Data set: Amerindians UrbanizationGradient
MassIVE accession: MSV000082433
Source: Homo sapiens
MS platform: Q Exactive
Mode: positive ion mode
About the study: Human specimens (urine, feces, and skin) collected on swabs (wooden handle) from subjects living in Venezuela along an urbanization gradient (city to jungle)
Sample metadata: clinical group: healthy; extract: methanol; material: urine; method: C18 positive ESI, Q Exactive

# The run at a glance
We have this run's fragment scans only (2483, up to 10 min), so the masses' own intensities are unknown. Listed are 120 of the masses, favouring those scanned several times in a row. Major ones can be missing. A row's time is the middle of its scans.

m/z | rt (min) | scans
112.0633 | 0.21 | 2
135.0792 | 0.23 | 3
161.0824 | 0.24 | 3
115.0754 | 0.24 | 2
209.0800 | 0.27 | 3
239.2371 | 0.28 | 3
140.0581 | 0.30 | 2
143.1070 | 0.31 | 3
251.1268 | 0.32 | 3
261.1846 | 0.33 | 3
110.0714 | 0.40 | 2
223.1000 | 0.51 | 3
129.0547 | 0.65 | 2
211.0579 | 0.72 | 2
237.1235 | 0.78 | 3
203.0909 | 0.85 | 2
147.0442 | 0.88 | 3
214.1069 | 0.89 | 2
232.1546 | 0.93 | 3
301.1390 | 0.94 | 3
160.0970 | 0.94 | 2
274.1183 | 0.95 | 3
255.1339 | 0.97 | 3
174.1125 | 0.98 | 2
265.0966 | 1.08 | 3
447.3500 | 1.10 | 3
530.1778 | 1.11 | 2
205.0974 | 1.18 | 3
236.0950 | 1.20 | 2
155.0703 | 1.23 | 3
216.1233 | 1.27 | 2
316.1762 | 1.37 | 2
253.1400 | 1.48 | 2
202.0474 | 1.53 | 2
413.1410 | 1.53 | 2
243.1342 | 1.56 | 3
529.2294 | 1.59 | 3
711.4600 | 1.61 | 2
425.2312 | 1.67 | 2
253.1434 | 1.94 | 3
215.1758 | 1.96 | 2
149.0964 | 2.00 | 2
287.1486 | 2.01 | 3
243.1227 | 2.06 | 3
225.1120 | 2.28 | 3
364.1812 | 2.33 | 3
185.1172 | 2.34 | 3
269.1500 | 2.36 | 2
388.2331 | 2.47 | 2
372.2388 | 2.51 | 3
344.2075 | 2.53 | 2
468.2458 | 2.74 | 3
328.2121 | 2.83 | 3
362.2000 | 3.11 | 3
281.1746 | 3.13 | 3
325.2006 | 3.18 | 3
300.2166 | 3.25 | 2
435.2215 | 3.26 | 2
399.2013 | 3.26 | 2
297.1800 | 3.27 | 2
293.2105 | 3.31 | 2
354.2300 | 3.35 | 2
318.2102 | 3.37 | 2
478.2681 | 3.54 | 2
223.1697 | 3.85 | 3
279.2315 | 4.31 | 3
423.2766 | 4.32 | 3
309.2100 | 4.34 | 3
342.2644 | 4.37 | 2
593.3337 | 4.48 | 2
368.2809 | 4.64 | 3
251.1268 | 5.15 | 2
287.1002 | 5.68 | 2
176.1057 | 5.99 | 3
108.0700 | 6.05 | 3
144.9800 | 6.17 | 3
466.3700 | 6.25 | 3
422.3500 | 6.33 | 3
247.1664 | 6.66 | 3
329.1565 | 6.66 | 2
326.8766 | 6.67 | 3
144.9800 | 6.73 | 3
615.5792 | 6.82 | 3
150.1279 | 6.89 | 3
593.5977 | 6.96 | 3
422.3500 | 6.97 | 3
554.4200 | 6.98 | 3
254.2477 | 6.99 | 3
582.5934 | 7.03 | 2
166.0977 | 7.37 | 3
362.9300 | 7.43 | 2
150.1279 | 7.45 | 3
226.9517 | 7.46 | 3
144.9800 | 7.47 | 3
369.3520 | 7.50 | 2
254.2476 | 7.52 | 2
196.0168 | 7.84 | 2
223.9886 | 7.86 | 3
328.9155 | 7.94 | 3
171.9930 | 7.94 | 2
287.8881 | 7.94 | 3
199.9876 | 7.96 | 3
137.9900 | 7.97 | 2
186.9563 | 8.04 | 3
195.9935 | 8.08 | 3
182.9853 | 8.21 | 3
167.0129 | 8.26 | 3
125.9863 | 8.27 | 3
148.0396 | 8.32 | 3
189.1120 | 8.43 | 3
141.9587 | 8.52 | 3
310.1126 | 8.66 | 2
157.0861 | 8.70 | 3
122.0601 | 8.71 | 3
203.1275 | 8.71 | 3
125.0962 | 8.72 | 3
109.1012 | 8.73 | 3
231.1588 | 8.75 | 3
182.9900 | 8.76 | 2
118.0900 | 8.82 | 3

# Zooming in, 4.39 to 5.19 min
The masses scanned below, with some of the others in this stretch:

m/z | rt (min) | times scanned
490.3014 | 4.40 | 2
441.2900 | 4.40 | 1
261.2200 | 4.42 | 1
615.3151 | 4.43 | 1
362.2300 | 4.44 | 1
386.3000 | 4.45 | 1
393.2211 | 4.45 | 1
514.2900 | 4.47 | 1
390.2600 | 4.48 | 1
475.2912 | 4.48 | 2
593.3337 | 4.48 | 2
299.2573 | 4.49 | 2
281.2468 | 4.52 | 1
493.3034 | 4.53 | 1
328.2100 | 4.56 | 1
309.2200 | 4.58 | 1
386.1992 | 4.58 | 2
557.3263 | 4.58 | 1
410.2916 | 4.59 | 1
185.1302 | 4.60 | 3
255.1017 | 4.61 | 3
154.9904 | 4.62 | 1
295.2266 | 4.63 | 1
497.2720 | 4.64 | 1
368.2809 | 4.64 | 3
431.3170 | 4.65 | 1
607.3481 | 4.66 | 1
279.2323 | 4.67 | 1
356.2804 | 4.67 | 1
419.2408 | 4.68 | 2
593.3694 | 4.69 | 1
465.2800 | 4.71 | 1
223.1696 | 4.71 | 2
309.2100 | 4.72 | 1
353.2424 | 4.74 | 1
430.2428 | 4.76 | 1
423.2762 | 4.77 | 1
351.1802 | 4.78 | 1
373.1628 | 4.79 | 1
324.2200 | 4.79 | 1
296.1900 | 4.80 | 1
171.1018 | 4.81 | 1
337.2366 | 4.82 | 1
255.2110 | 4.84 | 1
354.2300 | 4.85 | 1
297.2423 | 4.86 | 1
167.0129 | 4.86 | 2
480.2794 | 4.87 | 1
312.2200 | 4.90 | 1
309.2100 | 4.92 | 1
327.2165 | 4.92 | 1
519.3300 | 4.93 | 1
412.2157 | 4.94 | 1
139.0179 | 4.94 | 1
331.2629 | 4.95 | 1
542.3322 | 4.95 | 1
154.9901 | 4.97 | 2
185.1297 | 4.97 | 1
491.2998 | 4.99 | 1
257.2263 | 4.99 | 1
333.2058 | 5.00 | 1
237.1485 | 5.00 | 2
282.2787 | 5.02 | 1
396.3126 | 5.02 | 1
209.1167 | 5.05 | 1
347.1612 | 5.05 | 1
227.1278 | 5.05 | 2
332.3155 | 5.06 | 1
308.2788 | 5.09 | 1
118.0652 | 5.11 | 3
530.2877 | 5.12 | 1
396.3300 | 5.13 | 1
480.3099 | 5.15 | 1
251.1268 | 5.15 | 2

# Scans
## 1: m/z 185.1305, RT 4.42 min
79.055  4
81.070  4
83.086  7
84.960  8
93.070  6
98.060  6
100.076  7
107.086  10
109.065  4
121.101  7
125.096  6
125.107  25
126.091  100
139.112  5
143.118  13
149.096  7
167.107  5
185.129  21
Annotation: Fragments with one fitting formula: 125.107 C7H13N2+, 107.086 C8H11+, 93.070 C7H9+, 83.086 C6H11+.

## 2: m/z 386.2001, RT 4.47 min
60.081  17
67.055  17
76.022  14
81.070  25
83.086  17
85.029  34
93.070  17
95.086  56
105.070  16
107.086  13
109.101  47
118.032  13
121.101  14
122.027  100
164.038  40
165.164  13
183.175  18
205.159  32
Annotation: C19H32NO5S+; most likely C19H31NO5S as [M+H]+. No structure assigned. Confidence 0.75. Class: Carboxylic acids and derivatives.
Annotated peaks:
  205.159 C14H21O+ loss of C5H11NO4S
  183.175 C12H23O+
  165.164 C12H21+
  164.038 C5H10NO3S+
  122.027 C3H8NO2S+
  118.032 C4H8NOS+
  109.101 C8H13+
  107.086 C8H11+
  105.070 C8H9+
  95.086 C7H11+
  93.070 C7H9+
  85.029 C4H5O2+
  83.086 C6H11+
  81.070 C6H9+
  76.022 C2H6NS+
  67.055 C5H7+
  60.081 C3H10N+
Structure candidates for C19H31NO5S [M+H]+, most likely first:
  CCCCCCCC=CC=CC(CC(=O)O)SCC(NC(C)=O)C(=O)O (in silico), p=13%
  something else, p=87%

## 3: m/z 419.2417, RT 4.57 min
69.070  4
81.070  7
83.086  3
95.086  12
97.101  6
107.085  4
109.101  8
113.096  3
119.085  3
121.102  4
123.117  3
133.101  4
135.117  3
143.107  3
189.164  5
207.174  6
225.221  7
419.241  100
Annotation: C22H36NaO6+; most likely C22H36O6 as [M+Na]+. No structure assigned. Confidence 0.73.
Annotated peaks:
  419.241 C22H36NaO6+ precursor
  225.221 C15H29O+ loss of C7H7NaO5
  207.174 C14H23O+
  189.164 C14H21+
  143.107 C8H15O2+
  135.117 C10H15+
  123.117 C9H15+
  119.085 C9H11+
  113.096 C7H13O+
  109.101 C8H13+
  107.085 C8H11+
  97.101 C7H13+
  95.086 C7H11+
  83.086 C6H11+
  81.070 C6H9+
  69.070 C5H9+

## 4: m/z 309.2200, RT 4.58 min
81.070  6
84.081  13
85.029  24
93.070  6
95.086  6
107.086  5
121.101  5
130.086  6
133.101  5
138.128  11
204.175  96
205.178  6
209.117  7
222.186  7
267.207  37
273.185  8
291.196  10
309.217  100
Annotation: Fragments with one fitting formula: 107.086 C8H11+, 95.086 C7H11+, 93.070 C7H9+, 85.029 C4H5O2+, 84.081 C5H10N+, 81.070 C6H9+.

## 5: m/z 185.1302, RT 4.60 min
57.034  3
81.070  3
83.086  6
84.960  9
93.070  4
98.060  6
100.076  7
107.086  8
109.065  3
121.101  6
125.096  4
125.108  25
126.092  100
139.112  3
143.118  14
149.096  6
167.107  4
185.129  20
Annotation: Fragments with one fitting formula: 125.108 C7H13N2+, 107.086 C8H11+, 83.086 C6H11+.

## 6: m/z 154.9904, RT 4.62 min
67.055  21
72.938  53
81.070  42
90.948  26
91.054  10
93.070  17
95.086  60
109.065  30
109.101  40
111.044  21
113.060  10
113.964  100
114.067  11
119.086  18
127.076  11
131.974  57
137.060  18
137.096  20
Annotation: Likely iron adduct ion: FeC4H7N2O+. Confidence 0.95.

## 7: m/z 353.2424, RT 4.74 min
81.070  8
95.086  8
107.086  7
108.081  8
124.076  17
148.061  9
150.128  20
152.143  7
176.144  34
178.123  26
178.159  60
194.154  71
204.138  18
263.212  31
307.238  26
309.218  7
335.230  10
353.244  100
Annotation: Tentative composition C19H33N2O4+. Confidence 0.79.
Annotated peaks:
  353.244 C19H33N2O4+ precursor
  309.218 C17H29N2O3+ loss of C2H4O
  307.238 C18H31N2O2+ loss of CH2O2
  263.212 C16H27N2O+ loss of C3H6O3
  204.138 C13H18NO+ loss of C6H15NO3
  194.154 C12H20NO+ loss of C7H13NO3
  178.159 C12H20N+ loss of C7H13NO4
  178.123 C11H16NO+ loss of C8H17NO3
  176.144 C12H18N+ loss of C7H15NO4
  152.143 C10H18N+
  150.128 C10H16N+
  148.061 C5H10NO4+
  124.076 C7H10NO+
  108.081 C7H10N+
  107.086 C8H11+
  95.086 C7H11+
  81.070 C6H9+

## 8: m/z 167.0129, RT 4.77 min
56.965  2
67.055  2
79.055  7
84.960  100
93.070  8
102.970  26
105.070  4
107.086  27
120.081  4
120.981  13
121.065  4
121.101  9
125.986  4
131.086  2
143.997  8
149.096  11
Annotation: Likely calcium adduct ion: CaC5H7N2O2+. This scan alone may not settle the call. Confidence 0.87.

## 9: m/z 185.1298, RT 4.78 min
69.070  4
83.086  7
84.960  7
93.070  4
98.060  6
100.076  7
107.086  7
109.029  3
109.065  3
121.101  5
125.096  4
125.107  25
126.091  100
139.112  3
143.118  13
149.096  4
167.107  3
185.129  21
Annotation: Tentatively N-[3-(2-oxopyrrolidin-1-yl)propyl]acetamide, CC(=O)NCCCN1CCCC1=O or a related isomer (C9H16N2O2, [M+H]+). Confidence 0.52.
Annotated peaks:
  185.129 C9H17N2O2+ precursor
  143.118 C7H15N2O+ loss of C2H2O
  126.091 C7H12NO+ loss of C2H5NO
  125.107 C7H13N2+ loss of C2H4O2
  107.086 C8H11+ loss of CH6N2O2
  100.076 C5H10NO+ loss of C4H7NO
  98.060 C5H8NO+ loss of C4H9NO
  83.086 C6H11+ loss of C3H6N2O2
Structure candidates for C9H16N2O2 [M+H]+, most likely first:
  N-[3-(2-oxopyrrolidin-1-yl)propyl]acetamide, CC(=O)NCCCN1CCCC1=O, p=45%
  something else, p=55%

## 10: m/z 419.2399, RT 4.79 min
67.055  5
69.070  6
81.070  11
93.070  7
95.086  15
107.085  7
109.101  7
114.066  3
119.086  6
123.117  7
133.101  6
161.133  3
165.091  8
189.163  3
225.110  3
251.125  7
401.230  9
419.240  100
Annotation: Neutral losses: H2O to 401.230. Tentative formulas, best first: C19H35N2O8+ 0.51; C22H36NaO6+ 0.23. The first would be C19H34N2O8 as [M+H]+. If C19H35N2O8+: assigned product ions: 401.230 C19H33N2O7+, 251.125 C9H19N2O6+, 225.110 C7H17N2O6+, 189.163 C14H21+, 165.091 C10H13O2+, 161.133 C12H17+, 123.117 C9H15+, 119.086 C9H11+, 109.101 C8H13+, 107.085 C8H11+, 95.086 C7H11+, 93.070 C7H9+, 81.070 C6H9+, 69.070 C5H9+, 67.055 C5H7+.

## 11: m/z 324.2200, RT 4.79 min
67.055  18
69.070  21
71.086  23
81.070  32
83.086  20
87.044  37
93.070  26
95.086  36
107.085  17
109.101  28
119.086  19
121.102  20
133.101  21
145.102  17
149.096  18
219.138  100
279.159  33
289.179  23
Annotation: Fragments with one fitting formula: 145.102 C11H13+, 119.086 C9H11+, 109.101 C8H13+, 107.085 C8H11+, 95.086 C7H11+, 93.070 C7H9+, 87.044 C4H7O2+, 83.086 C6H11+, 81.070 C6H9+, 71.086 C5H11+, 69.070 C5H9+, 67.055 C5H7+.

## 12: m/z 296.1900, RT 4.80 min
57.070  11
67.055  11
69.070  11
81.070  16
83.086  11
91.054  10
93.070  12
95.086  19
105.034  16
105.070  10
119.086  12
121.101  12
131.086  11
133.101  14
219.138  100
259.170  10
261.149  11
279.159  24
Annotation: Fragments with one fitting formula: 131.086 C10H11+, 119.086 C9H11+, 105.070 C8H9+, 95.086 C7H11+, 93.070 C7H9+, 91.054 C7H7+, 83.086 C6H11+, 81.070 C6H9+, 69.070 C5H9+, 67.055 C5H7+, 57.070 C4H9+.

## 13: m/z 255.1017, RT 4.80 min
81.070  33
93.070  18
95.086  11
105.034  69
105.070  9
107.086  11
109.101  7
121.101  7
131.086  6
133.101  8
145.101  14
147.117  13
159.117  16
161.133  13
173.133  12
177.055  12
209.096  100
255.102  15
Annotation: [M+H]+ of C16H14O3, probably Ketoprofen, CC(C(=O)O)c1cccc(C(=O)c2ccccc2)c1. Confidence 0.70. Class: Benzene and substituted derivatives.
Annotated peaks:
  255.102 C16H15O3+ precursor
  209.096 C15H13O+ loss of CH2O2
  177.055 C10H9O3+ loss of C6H6
  131.086 C10H11+ loss of C6H4O3
  107.086 C8H11+ loss of C8H4O3
  105.070 C8H9+ loss of C8H6O3
  105.034 C7H5O+ benzoyl
  93.070 C7H9+ loss of C9H6O3
  81.070 C6H9+ loss of C10H6O3
Structure candidates for C16H14O3 [M+H]+, most likely first:
  Ketoprofen, CC(C(=O)O)c1cccc(C(=O)c2ccccc2)c1, p=70%
  something else, p=30%

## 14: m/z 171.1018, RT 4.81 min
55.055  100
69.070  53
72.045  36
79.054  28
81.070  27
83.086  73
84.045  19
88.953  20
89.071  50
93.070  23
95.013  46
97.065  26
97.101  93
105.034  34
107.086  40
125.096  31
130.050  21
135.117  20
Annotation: Ion formula C9H15O3+; adduct and structure open. Confidence 1.00.
Annotated peaks:
  125.096 C8H13O+ loss of CH2O2
  107.086 C8H11+ loss of CH2O2 + H2O
  105.034 C7H5O+
  97.101 C7H13+ loss of C2H2O3
  97.065 C6H9O+ loss of C3H6O2
  93.070 C7H9+ loss of C2H6O3
  83.086 C6H11+ loss of C3H4O3
  81.070 C6H9+ loss of C3H6O3
  79.054 C6H7+ loss of C3H8O3
  69.070 C5H9+ loss of C4H6O3
  55.055 C4H7+ loss of C5H8O3
Structure candidates, most likely first:
  Azelaic acid, O=C(O)CCCCCCCC(=O)O as [M+H-H2O]+, p=23%
  3-pentan-3-yloxolane-2,5-dione, CCC(CC)C1CC(=O)OC1=O as [M+H]+, p=4%
  something else, p=73%

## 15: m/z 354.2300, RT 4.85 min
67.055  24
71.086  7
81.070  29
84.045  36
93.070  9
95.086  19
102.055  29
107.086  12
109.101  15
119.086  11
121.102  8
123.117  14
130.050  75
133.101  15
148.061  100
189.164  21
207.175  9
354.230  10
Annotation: C19H32NO5+; most likely C19H31NO5 as [M+H]+. No structure assigned. Confidence 0.86. Class: Carboxylic acids and derivatives.
Annotated peaks:
  354.230 C19H32NO5+ precursor
  207.175 C14H23O+ loss of C5H9NO4
  189.164 C14H21+ loss of C5H11NO5
  148.061 C5H10NO4+
  130.050 C5H8NO3+
  123.117 C9H15+
  119.086 C9H11+
  109.101 C8H13+
  107.086 C8H11+
  102.055 C4H8NO2+
  95.086 C7H11+
  93.070 C7H9+
  84.045 C4H6NO+
  81.070 C6H9+
  71.086 C5H11+
  67.055 C5H7+

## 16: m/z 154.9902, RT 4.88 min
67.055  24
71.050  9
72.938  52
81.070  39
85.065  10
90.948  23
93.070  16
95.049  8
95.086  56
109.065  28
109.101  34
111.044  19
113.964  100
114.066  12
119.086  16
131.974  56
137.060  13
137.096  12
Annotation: Likely iron adduct ion: FeC4H7N2O+. Confidence 0.95.

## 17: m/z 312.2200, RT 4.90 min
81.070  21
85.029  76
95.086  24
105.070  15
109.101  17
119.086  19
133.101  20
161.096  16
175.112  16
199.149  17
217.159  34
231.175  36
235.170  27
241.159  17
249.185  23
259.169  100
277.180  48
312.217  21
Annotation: Tentative composition C17H30NO4+. Confidence 0.79.
Annotated peaks:
  312.217 C17H30NO4+ precursor
  277.180 C17H25O3+ loss of H2O + NH3
  259.169 C17H23O2+ loss of 2 H2O + NH3
  249.185 C16H25O2+ loss of CH5NO2
  241.159 C17H21O+
  235.170 C15H23O2+ loss of C2H7NO2
  231.175 C16H23O+
  217.159 C15H21O+
  199.149 C15H19+
  161.096 C11H13O+
  119.086 C9H11+ loss of C8H19NO4
  109.101 C8H13+
  105.070 C8H9+
  95.086 C7H11+
  85.029 C4H5O2+
  81.070 C6H9+

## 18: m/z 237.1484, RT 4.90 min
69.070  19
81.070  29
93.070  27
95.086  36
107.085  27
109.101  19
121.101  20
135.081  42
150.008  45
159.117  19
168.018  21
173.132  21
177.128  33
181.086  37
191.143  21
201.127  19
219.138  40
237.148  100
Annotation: Ion formula C14H21O3+; adduct and structure open. Confidence 1.00.
Annotated peaks:
  237.148 C14H21O3+ precursor
  219.138 C14H19O2+ loss of H2O
  201.127 C14H17O+ loss of 2 H2O
  191.143 C13H19O+ loss of CH2O2
  181.086 C10H13O3+ loss of C4H8
  177.128 C12H17O+ loss of C2H4O2
  173.132 C13H17+ loss of CH2O2 + H2O
  159.117 C12H15+ loss of C2H6O3
  135.081 C9H11O+ loss of C5H10O2
  109.101 C8H13+ loss of C6H8O3
  107.085 C8H11+ loss of C6H10O3
  95.086 C7H11+ loss of C7H10O3
  93.070 C7H9+ loss of C7H12O3
  81.070 C6H9+ loss of C8H12O3
  69.070 C5H9+ loss of C9H12O3

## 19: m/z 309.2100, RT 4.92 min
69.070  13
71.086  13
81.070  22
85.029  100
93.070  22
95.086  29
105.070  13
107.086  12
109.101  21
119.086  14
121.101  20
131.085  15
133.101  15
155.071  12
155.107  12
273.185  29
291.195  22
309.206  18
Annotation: Fragments with one fitting formula: 131.085 C10H11+, 119.086 C9H11+, 109.101 C8H13+, 107.086 C8H11+, 105.070 C8H9+, 95.086 C7H11+, 93.070 C7H9+, 85.029 C4H5O2+, 81.070 C6H9+, 71.086 C5H11+, 69.070 C5H9+. Tentative formulas, best first: C15H33O4S+ 0.08.

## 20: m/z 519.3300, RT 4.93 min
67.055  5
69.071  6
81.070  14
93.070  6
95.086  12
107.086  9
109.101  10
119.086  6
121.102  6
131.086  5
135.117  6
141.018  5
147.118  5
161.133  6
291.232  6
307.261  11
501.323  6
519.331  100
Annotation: Tentative composition C28H48NaO7+. This scan alone may not settle the call. Confidence 0.69.
Annotated peaks:
  519.331 C28H48NaO7+ precursor
  307.261 C18H36NaO2+
  291.232 C19H31O2+
  161.133 C12H17+
  147.118 C11H15+
  141.018 C6H5O4+
  135.117 C10H15+
  131.086 C10H11+
  119.086 C9H11+
  109.101 C8H13+
  107.086 C8H11+
  95.086 C7H11+
  93.070 C7H9+
  81.070 C6H9+
  69.071 C5H9+
  67.055 C5H7+

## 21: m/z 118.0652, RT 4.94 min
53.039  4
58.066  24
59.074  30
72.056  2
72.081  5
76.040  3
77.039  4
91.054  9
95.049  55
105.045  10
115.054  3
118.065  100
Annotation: Ion formula C8H8N+; adduct and structure open.

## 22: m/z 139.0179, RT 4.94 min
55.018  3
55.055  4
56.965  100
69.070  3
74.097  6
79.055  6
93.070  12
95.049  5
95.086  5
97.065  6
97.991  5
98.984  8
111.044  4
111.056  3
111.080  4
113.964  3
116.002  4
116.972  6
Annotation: Likely calcium adduct ion: CaC4H7N2O+. Confidence 0.79.

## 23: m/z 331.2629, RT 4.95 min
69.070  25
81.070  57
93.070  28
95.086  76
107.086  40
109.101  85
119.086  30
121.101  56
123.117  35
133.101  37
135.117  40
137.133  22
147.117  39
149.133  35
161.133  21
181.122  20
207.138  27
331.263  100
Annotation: A weak lead: FA 22:4;O, C22H36O3, [M+H-H2O]+. Confidence 0.80.
Annotated peaks:
  331.263 C22H35O2+ precursor
  207.138 C13H19O2+ loss of C9H16
  181.122 C11H17O2+ loss of C11H18
  161.133 C12H17+ loss of C10H18O2
  149.133 C11H17+ loss of C11H18O2
  147.117 C11H15+ loss of C11H20O2
  137.133 C10H17+ loss of C12H18O2
  135.117 C10H15+ loss of C12H20O2
  123.117 C9H15+
  119.086 C9H11+
  109.101 C8H13+
  107.086 C8H11+
  95.086 C7H11+
  93.070 C7H9+
  81.070 C6H9+
  69.070 C5H9+

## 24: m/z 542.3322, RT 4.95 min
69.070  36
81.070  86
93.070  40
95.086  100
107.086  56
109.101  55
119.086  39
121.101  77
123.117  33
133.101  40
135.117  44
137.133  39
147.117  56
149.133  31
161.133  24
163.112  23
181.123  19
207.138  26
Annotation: Fragments with one fitting formula: 161.133 C12H17+, 149.133 C11H17+, 147.117 C11H15+, 137.133 C10H17+, 135.117 C10H15+, 123.117 C9H15+, 119.086 C9H11+, 109.101 C8H13+, 107.086 C8H11+, 95.086 C7H11+, 93.070 C7H9+, 81.070 C6H9+, 69.070 C5H9+. Tentative formulas, best first: C28H48NO9+ 0.41.

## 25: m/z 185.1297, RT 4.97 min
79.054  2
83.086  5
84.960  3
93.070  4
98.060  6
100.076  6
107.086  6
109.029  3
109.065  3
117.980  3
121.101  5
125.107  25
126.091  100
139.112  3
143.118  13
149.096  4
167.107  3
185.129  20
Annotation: C9H17N2O2+; most likely C9H16N2O2 as [M+H]+. No structure assigned. Confidence 0.87.
Annotated peaks:
  185.129 C9H17N2O2+ precursor
  143.118 C7H15N2O+ loss of C2H2O
  126.091 C7H12NO+ loss of C2H5NO
  125.107 C7H13N2+ loss of C2H4O2
  107.086 C8H11+ loss of CH6N2O2
  100.076 C5H10NO+ loss of C4H7NO
  98.060 C5H8NO+ loss of C4H9NO
  83.086 C6H11+ loss of C3H6N2O2
Structure candidates for C9H16N2O2 [M+H]+, most likely first:
  N-[3-(2-oxopyrrolidin-1-yl)propyl]acetamide, CC(=O)NCCCN1CCCC1=O, p=43%
  something else, p=57%

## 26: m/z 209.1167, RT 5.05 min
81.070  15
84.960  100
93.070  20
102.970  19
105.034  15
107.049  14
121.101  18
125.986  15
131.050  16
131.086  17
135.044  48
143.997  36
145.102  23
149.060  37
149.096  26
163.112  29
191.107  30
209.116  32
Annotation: C12H17O3+; most likely C12H16O3 as [M+H]+. No structure assigned. Confidence 0.70.
Annotated peaks:
  209.116 C12H17O3+ precursor
  191.107 C12H15O2+ loss of H2O
  163.112 C11H15O+ loss of CH2O2
  149.096 C10H13O+ loss of C2H4O2
  149.060 C9H9O2+ loss of C3H8O
  145.102 C11H13+ loss of CH2O2 + H2O
  135.044 C8H7O2+ loss of C4H10O
  131.086 C10H11+ loss of C2H6O3
  131.050 C9H7O+
  107.049 C7H7O+ loss of C5H10O2
  105.034 C7H5O+ loss of C5H12O2
  93.070 C7H9+ loss of C5H8O3
  81.070 C6H9+ loss of C6H8O3

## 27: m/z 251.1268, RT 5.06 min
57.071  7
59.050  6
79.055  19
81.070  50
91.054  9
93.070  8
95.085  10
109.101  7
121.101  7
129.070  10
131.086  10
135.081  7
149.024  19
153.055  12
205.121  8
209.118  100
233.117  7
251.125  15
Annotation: C14H19O4+; most likely C14H18O4 as [M+H]+. No structure assigned. This scan alone may not settle the call. Confidence 0.75.
Annotated peaks:
  233.117 C14H17O3+ loss of H2O
  209.118 C12H17O3+ loss of C2H2O
  205.121 C13H17O2+ loss of CH2O2
  153.055 C8H9O3+ loss of C6H10O
  149.024 C8H5O3+ loss of C6H14O
  135.081 C9H11O+ loss of C5H8O3
  131.086 C10H11+ loss of C4H8O4
  129.070 C10H9+ loss of C4H10O4
  109.101 C8H13+ loss of C6H6O4
  95.085 C7H11+ loss of C7H8O4
  93.070 C7H9+ loss of C7H10O4
  91.054 C7H7+ loss of C7H12O4
  81.070 C6H9+ loss of C8H10O4
  79.055 C6H7+ loss of C8H12O4
  59.050 C3H7O+ loss of C11H12O3
  57.071 C4H9+ loss of C10H10O4

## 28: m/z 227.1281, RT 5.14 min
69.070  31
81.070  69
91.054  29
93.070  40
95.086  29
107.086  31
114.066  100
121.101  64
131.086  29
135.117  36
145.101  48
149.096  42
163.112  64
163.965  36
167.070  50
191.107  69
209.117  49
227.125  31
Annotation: Tentative composition C12H19O4+. Confidence 0.90.
Annotated peaks:
  209.117 C12H17O3+ loss of H2O
  191.107 C12H15O2+ loss of 2 H2O
  167.070 C9H11O3+ loss of C3H8O
  163.112 C11H15O+ loss of CH2O2 + H2O
  149.096 C10H13O+ loss of C2H6O3
  145.101 C11H13+
  135.117 C10H15+ loss of C2H4O4
  131.086 C10H11+
  107.086 C8H11+ loss of C4H8O4
  95.086 C7H11+ loss of C5H8O4
  93.070 C7H9+ loss of C5H10O4
  91.054 C7H7+ loss of C5H12O4
  81.070 C6H9+ loss of C6H10O4
  69.070 C5H9+ loss of C7H10O4

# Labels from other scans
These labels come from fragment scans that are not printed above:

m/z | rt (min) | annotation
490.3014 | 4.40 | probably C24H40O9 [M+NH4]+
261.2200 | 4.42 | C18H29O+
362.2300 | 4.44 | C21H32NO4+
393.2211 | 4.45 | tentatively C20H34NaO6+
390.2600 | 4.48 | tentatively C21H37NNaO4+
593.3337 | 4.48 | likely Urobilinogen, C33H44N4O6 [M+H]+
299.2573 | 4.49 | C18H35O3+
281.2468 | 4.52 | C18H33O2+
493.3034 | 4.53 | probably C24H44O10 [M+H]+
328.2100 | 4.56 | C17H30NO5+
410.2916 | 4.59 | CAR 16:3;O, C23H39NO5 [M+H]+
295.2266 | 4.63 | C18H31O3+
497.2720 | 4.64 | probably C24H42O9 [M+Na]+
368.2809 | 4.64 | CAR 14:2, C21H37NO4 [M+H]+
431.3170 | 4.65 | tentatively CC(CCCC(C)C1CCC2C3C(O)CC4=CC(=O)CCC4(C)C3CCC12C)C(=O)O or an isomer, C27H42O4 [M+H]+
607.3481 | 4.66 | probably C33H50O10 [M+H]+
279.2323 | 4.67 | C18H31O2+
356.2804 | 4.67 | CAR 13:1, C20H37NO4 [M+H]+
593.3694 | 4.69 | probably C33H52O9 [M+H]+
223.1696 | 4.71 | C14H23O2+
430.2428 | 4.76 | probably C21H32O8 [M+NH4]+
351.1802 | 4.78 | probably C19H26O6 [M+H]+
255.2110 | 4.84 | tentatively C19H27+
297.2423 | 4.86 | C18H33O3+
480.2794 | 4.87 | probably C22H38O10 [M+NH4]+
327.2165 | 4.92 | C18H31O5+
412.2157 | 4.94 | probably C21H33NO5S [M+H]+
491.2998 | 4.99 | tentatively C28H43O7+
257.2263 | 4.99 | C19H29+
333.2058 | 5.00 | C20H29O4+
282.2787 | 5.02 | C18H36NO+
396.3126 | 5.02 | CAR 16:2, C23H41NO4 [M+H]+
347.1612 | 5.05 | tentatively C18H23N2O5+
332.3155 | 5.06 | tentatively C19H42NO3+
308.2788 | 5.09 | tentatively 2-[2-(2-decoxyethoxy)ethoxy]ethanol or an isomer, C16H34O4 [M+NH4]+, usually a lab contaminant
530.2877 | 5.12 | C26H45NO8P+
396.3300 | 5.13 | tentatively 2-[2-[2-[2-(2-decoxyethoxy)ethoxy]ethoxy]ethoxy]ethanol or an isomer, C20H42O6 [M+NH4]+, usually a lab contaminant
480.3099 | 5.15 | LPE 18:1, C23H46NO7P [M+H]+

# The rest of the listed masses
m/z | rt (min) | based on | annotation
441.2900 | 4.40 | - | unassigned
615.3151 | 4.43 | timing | probably [M+Na]+ of the molecule that gives 593.3337 (likely Urobilinogen)
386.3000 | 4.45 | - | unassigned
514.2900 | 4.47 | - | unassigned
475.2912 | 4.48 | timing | probably [M+H-H2O]+ of the molecule that gives 493.3034 (C24H44O10)
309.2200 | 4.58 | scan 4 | unassigned
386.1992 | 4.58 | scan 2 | probably C19H31NO5S [M+H]+
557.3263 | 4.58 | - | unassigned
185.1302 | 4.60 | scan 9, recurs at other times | tentatively N-[3-(2-oxopyrrolidin-1-yl)propyl]acetamide or an isomer, C9H16N2O2 [M+H]+ (perhaps background, or a peak's tail)
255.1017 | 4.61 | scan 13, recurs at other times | likely Ketoprofen, C16H14O3 [M+H]+ (perhaps background, or a peak's tail)
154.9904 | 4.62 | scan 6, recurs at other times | probably an iron adduct ion (perhaps background, or a peak's tail)
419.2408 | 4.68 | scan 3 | probably C22H36O6 [M+Na]+
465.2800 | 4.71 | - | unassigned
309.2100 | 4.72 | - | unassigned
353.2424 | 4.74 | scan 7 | tentatively C19H33N2O4+
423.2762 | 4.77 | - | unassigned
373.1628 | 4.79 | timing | probably [M+Na]+ of the molecule that gives 351.1802 (C19H26O6)
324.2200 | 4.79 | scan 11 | unassigned
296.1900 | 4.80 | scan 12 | unassigned
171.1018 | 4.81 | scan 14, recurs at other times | C9H15O3+ (perhaps background, or a peak's tail)
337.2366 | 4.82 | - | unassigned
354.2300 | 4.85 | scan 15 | probably C19H31NO5 [M+H]+
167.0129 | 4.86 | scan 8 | probably a calcium adduct ion
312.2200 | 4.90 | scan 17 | tentatively C17H30NO4+
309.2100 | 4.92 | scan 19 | unassigned
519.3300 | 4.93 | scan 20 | tentatively C28H48NaO7+
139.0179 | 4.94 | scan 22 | probably a calcium adduct ion
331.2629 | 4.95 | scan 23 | tentatively FA 22:4;O, C22H36O3 [M+H-H2O]+
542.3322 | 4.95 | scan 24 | unassigned
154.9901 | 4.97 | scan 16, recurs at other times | probably an iron adduct ion (perhaps background, or a peak's tail)
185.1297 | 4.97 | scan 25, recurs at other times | probably C9H16N2O2 [M+H]+ (perhaps background, or a peak's tail)
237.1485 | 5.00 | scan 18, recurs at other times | C14H21O3+ (perhaps background, or a peak's tail)
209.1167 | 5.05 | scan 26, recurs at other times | probably C12H16O3 [M+H]+ (perhaps background, or a peak's tail)
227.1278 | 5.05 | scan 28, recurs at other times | tentatively C12H19O4+ (perhaps background, or a peak's tail)
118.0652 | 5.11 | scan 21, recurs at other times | probably C8H8N+ (perhaps background, or a peak's tail)
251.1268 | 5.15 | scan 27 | probably C14H18O4 [M+H]+

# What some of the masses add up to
- At 4.48 min, 2 masses probably come from one molecule, likely Urobilinogen (C33H44N4O6): 593.3337 [M+H]+ and 615.3151 [M+Na]+.
- At 4.53 min, 2 masses probably come from one molecule, C24H44O10: 493.3034 [M+H]+ and 475.2912 [M+H-H2O]+.
- At 4.78 min, 2 masses probably come from one molecule, C19H26O6: 351.1802 [M+H]+ and 373.1628 [M+Na]+.